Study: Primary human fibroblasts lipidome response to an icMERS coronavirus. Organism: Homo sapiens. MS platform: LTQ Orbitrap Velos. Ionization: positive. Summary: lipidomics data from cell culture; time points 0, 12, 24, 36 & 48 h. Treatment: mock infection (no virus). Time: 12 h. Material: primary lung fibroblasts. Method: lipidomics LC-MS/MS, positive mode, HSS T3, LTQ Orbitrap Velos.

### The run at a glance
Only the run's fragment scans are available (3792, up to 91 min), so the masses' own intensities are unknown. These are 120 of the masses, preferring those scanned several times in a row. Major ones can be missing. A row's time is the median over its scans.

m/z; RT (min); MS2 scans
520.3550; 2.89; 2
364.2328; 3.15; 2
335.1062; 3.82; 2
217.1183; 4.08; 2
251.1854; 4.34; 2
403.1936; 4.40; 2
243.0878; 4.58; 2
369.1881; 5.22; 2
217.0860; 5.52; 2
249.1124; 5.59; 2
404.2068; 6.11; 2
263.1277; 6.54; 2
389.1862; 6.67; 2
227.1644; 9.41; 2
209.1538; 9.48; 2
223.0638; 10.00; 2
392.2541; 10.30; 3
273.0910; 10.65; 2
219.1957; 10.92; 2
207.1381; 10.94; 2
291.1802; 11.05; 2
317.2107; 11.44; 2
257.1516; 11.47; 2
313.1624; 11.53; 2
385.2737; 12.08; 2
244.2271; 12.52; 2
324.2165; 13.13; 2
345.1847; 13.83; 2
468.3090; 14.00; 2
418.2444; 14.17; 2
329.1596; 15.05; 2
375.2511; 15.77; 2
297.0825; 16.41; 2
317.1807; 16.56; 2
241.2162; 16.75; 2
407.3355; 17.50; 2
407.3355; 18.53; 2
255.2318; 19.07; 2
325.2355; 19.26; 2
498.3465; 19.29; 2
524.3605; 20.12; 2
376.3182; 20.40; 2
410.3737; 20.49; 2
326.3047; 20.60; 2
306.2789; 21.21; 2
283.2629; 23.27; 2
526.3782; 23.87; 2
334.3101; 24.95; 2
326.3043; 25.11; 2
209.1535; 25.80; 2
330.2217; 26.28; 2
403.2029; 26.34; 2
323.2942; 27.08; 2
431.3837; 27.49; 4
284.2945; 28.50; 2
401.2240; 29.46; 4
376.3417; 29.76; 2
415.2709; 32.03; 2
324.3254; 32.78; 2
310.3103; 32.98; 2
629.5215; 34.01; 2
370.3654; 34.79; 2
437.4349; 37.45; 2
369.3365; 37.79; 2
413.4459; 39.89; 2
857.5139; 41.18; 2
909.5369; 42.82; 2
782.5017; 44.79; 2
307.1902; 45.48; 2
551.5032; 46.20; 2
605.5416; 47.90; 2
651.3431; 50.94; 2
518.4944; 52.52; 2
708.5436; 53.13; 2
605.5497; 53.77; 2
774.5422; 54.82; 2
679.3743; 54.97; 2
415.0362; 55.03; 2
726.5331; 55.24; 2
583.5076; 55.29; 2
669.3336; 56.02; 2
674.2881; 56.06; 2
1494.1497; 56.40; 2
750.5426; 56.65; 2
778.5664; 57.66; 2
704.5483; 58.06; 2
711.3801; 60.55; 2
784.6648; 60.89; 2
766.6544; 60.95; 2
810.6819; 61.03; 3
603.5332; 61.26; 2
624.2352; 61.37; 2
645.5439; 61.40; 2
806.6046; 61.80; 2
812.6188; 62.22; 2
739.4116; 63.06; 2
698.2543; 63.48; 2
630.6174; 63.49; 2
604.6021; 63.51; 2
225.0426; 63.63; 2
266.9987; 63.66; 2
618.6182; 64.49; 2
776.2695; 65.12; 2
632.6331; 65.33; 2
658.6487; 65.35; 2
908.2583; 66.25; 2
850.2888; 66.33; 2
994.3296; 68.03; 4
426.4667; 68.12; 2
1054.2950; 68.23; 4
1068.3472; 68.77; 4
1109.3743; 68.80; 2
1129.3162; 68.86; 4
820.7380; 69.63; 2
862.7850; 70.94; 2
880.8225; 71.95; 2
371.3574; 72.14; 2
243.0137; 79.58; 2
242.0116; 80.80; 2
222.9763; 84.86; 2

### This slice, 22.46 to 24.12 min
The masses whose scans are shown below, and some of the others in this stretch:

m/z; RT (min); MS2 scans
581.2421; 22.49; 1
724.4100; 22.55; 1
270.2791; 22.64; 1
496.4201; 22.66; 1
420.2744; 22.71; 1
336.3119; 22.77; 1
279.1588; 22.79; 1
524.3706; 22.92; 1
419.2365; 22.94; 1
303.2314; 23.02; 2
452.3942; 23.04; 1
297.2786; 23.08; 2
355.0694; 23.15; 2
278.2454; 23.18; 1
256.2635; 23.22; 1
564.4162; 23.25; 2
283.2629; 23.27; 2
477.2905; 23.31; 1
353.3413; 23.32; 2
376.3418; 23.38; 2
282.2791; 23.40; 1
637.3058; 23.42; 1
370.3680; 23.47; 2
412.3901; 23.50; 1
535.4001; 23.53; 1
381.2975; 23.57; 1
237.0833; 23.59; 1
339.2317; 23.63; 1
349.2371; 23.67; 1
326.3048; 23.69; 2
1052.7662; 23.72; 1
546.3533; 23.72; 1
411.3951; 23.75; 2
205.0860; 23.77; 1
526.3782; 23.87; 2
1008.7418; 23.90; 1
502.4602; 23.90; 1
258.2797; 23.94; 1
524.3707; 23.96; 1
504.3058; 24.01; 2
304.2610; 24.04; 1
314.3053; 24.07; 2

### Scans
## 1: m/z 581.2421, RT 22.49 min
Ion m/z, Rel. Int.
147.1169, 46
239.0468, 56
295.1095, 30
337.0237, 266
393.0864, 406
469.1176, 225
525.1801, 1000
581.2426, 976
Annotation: Precursor loses C4H8 to 525.1801. Formula candidates: C29H43O8P2+, score 0.24. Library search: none.

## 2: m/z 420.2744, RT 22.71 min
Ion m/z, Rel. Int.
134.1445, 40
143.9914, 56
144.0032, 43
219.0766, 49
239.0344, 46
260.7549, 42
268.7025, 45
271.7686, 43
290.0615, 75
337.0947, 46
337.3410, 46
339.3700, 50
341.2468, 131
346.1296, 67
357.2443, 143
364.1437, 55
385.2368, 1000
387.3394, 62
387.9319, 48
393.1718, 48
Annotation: Composition C24H38NO5+; not identified further. (p = 0.92).
Chance of each structure for C24H34O5 [M+NH4]+:
  Dehydrocholic acid, CC(CCC(=O)O)C1CCC2C3C(=O)CC4CC(=O)CCC4(C)C3CC(=O)C12C 0.13
  not listed 0.87
Peak formulas, by exact mass:
  341.2468 C23H33O2+ (loss of CH5NO3)
  385.2368 C24H33O4+ (loss of H2O + NH3)

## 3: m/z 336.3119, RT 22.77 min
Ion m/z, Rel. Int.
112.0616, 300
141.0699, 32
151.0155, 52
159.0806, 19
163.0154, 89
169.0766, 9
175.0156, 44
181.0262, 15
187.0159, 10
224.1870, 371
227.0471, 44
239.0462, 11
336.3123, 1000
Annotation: Likely formula C19H37N5 ([M+H]+, ion C19H38N5+). (p = 0.98).
Chance of each structure for C19H37N5 [M+H]+:
  CC(C)(C)CC(C)(C)Nc1ncnc(NC(C)(C)CC(C)(C)C)n1 0.49
  2-N,4-N-bis(2-ethylhexyl)-1,3,5-triazine-2,4-diamine, CCCCC(CC)CNc1ncnc(NCC(CC)CCCC)n1 0.06
  CCC(C)(C)C(C)(C)Nc1ncnc(NC(C)(C)C(C)(C)CC)n1 0.05
  not listed 0.40
Peak formulas, by exact mass:
  141.0699 C11H9+
  224.1870 C11H22N5+ (loss of C8H16)
  336.3123 C19H38N5+ precursor

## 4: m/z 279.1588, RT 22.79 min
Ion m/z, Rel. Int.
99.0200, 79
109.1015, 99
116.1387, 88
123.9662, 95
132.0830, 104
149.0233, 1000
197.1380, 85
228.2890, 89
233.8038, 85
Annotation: Likely formula C16H22O4 ([M+H]+, ion C16H23O4+). (p = 0.97).
Chance of each structure for C16H22O4 [M+H]+:
  Dibutyl phthalate, CCCCOC(=O)c1ccccc1C(=O)OCCCC 0.38
  Diisobutyl phthalate, CC(C)COC(=O)c1ccccc1C(=O)OCC(C)C 0.06
  Octyl hydrogen phthalate, CCCCCCCCOC(=O)c1ccccc1C(=O)O 0.04
  2-Methyl butyl propyl phthalate, CCCOC(=O)c1ccccc1C(=O)OCC(C)CC 0.03
  not listed 0.49
Peak formulas, by exact mass:
  109.1015 C8H13+ (loss of C8H10O4)
  149.0233 C8H5O3+ (loss of C8H18O)

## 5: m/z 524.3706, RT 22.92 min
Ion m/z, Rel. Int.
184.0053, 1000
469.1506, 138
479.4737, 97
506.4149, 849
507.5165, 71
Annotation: Composition C26H55NO7P+; not identified further. This scan alone may not settle the call. Some main peaks are unassigned, so the spectrum may be mixed.

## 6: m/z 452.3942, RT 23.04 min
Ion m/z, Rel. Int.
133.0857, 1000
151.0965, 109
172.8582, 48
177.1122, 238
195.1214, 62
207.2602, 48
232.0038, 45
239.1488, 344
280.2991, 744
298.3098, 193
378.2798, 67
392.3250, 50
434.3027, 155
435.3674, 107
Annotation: [M+NH4]+ of C24H50O6; probably CCCCCCCCCCCCCCOCCOCCOCCOCCOCCO or a near isomer. (p = 0.71).
Peak formulas, by exact mass:
  151.0965 C6H15O4+
  239.1488 C10H23O6+
  435.3674 C24H51O6+ (loss of NH3)

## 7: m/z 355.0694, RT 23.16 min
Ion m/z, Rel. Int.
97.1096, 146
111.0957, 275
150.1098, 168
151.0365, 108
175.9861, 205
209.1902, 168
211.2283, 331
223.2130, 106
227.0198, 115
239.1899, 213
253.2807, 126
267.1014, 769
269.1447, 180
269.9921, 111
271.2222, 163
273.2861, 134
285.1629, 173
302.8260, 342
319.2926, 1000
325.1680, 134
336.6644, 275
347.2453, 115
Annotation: Reads as siloxane background ion. This scan alone may not settle the call. (p = 0.93)

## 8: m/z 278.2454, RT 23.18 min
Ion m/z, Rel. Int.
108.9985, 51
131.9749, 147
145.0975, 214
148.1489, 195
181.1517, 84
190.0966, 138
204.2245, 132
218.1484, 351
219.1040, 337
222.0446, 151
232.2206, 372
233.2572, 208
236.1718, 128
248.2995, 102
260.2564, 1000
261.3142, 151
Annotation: Ion formula probably C16H33NNaO+. Another ion of the same compound would help confirm this. Some main peaks are unassigned, so the spectrum may be mixed.

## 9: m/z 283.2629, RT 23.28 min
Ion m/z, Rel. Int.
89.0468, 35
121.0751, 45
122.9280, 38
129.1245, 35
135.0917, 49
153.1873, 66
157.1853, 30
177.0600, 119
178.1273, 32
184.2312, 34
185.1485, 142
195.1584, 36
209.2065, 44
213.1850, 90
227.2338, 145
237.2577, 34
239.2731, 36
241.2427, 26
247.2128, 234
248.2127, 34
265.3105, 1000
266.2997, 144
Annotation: Composition C18H35O2+; not identified further. This scan alone may not settle the call. Some main peaks are unassigned, so the spectrum may be mixed.

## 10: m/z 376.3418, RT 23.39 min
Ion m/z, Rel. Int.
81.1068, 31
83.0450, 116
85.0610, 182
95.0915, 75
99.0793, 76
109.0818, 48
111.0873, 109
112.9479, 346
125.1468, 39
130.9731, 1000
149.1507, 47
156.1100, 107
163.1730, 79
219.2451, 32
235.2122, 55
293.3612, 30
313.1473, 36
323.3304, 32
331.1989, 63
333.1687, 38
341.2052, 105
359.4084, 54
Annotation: Ion formula probably C21H46NO4+. This scan alone may not settle the call. Some main peaks are unassigned, so the spectrum may be mixed.

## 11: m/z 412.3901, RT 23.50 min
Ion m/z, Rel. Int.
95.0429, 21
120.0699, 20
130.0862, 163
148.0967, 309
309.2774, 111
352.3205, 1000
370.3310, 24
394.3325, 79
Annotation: Small ions: 148.0967 C6H14NO3+, 130.0862 C6H12NO2+. No formula scored well. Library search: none.

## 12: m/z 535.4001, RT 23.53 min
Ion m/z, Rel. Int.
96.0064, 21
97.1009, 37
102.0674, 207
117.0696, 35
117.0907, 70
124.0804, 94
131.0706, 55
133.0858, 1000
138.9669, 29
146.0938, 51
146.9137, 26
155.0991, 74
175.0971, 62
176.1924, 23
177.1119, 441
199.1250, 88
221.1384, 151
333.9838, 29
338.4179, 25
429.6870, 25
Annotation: Small ions: 133.0858 C6H13O3+, 131.0706 C6H11O3+, 117.0907 C6H13O2+. Possible markers: 133.0858 (polyethylene glycol unit). Formula candidates: C32H55O6+, score 0.18. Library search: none.

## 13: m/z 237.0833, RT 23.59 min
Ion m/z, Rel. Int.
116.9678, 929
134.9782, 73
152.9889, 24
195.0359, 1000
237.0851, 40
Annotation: Reads as inorganic or metal-containing ion. (p = 0.93)

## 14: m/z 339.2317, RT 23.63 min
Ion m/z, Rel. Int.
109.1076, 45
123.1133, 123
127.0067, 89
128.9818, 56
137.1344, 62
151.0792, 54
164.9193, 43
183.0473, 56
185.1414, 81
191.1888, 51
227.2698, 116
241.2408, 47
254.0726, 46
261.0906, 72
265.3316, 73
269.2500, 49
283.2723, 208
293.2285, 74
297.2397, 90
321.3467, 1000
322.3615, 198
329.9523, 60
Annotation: Composition C23H31O2+; not identified further. This scan alone may not settle the call. Some main peaks are unassigned, so the spectrum may be mixed.

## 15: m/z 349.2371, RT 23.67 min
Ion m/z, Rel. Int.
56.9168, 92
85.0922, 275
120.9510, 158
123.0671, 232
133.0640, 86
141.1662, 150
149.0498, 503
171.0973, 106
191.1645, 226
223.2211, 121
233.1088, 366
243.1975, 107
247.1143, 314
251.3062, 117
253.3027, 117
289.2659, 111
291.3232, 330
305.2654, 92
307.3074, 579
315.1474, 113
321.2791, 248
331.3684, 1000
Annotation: Ion formula probably C21H33O4+. Some main peaks are unassigned, so the spectrum may be mixed.

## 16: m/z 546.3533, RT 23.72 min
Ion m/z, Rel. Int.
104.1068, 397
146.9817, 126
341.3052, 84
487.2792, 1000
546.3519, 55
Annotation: Probably LPC 18:0, C26H54NO7P, as [M+Na]+. (p = 0.83).
Peak formulas, by exact mass:
  104.1068 C5H14NO+
  146.9817 C2H5NaO4P+
  341.3052 C21H41O3+
  487.2792 C23H45NaO7P+ (loss of C3H9N)
  546.3519 C26H54NNaO7P+ precursor

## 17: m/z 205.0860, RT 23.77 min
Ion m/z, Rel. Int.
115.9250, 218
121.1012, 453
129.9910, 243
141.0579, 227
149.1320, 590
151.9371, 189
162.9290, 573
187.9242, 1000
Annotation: No formula scored well. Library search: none.

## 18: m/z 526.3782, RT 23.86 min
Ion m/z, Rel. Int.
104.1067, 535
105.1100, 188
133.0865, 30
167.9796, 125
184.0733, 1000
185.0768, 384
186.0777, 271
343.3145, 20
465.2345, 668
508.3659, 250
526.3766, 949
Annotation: Ion formula probably C26H55NO7P+. What was isolated is the M+2 isotope of that ion.

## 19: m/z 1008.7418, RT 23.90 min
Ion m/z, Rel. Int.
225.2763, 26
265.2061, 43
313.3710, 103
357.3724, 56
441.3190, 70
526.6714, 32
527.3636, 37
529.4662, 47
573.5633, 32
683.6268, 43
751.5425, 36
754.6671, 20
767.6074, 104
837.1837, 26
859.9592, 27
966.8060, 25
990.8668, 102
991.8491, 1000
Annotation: Ion formula probably C50H106NO18+. This scan alone may not settle the call. Some main peaks are unassigned, so the spectrum may be mixed.

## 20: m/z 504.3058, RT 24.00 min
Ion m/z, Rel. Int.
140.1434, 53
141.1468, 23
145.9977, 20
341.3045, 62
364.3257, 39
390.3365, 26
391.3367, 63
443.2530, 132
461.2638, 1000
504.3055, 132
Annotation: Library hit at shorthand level: LPE 18:0 | C23H48NO7P | [M+Na]+.
Peak formulas, by exact mass:
  145.9977 C2H6NNaO3P+
  341.3045 C21H41O3+ (loss of C2H7NNaO4P)
  443.2530 C21H41NaO6P+ (loss of C2H7NO)
  461.2638 C21H43NaO7P+ (loss of C2H5N)
  504.3055 C23H48NNaO7P+ precursor

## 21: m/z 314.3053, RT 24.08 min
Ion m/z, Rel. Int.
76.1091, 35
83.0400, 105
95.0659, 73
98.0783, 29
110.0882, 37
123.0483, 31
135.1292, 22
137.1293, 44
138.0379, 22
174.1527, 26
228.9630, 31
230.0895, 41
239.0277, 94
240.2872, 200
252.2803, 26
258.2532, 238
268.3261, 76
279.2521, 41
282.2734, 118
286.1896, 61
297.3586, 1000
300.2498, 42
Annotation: Ion formula probably C19H40NO2+. Some main peaks are unassigned, so the spectrum may be mixed.

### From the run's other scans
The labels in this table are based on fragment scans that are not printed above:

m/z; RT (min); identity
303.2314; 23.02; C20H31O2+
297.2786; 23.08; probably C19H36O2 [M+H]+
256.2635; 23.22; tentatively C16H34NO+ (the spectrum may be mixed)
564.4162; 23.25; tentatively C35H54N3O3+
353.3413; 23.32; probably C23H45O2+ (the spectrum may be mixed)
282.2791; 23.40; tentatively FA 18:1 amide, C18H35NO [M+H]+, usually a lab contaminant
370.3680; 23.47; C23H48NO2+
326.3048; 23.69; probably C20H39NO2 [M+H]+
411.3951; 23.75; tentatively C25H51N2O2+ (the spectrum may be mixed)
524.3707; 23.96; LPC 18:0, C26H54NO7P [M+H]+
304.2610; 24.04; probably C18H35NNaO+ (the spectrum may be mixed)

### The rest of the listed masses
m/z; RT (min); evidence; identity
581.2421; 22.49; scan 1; not assigned
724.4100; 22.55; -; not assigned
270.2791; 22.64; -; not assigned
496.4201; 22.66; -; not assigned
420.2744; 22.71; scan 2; C24H38NO5+
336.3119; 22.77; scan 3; probably C19H37N5 [M+H]+
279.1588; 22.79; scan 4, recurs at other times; probably C16H22O4 [M+H]+ (perhaps background, or a peak's tail)
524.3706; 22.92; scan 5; probably C26H55NO7P+ (the spectrum may be mixed)
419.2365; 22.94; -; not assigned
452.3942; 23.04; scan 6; likely CCCCCCCCCCCCCCOCCOCCOCCOCCOCCO or an isomer, C24H50O6 [M+NH4]+, usually a lab contaminant
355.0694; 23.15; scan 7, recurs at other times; probably a siloxane background ion (perhaps background, or a peak's tail)
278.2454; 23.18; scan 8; tentatively C16H33NNaO+ (the spectrum may be mixed)
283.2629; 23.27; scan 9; probably C18H35O2+ (the spectrum may be mixed)
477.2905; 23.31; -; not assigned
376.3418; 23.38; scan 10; tentatively C21H46NO4+ (the spectrum may be mixed)
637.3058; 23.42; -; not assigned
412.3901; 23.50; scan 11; not assigned
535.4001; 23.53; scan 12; not assigned
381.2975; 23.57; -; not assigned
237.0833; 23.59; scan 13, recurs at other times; probably an inorganic or metal-containing ion (perhaps background, or a peak's tail)
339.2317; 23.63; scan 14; probably C23H31O2+ (the spectrum may be mixed)
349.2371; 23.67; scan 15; tentatively C21H33O4+ (the spectrum may be mixed)
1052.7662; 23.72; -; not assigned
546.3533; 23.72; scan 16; likely LPC 18:0, C26H54NO7P [M+Na]+
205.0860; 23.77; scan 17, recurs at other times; not assigned (perhaps background, or a peak's tail)
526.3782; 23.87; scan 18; perhaps an isotope peak of C26H55NO7P+
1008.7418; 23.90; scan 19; tentatively C50H106NO18+ (the spectrum may be mixed)
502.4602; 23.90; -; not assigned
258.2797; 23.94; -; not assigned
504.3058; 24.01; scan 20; putatively LPE 18:0, C23H48NO7P [M+Na]+
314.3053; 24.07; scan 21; tentatively C19H40NO2+ (the spectrum may be mixed)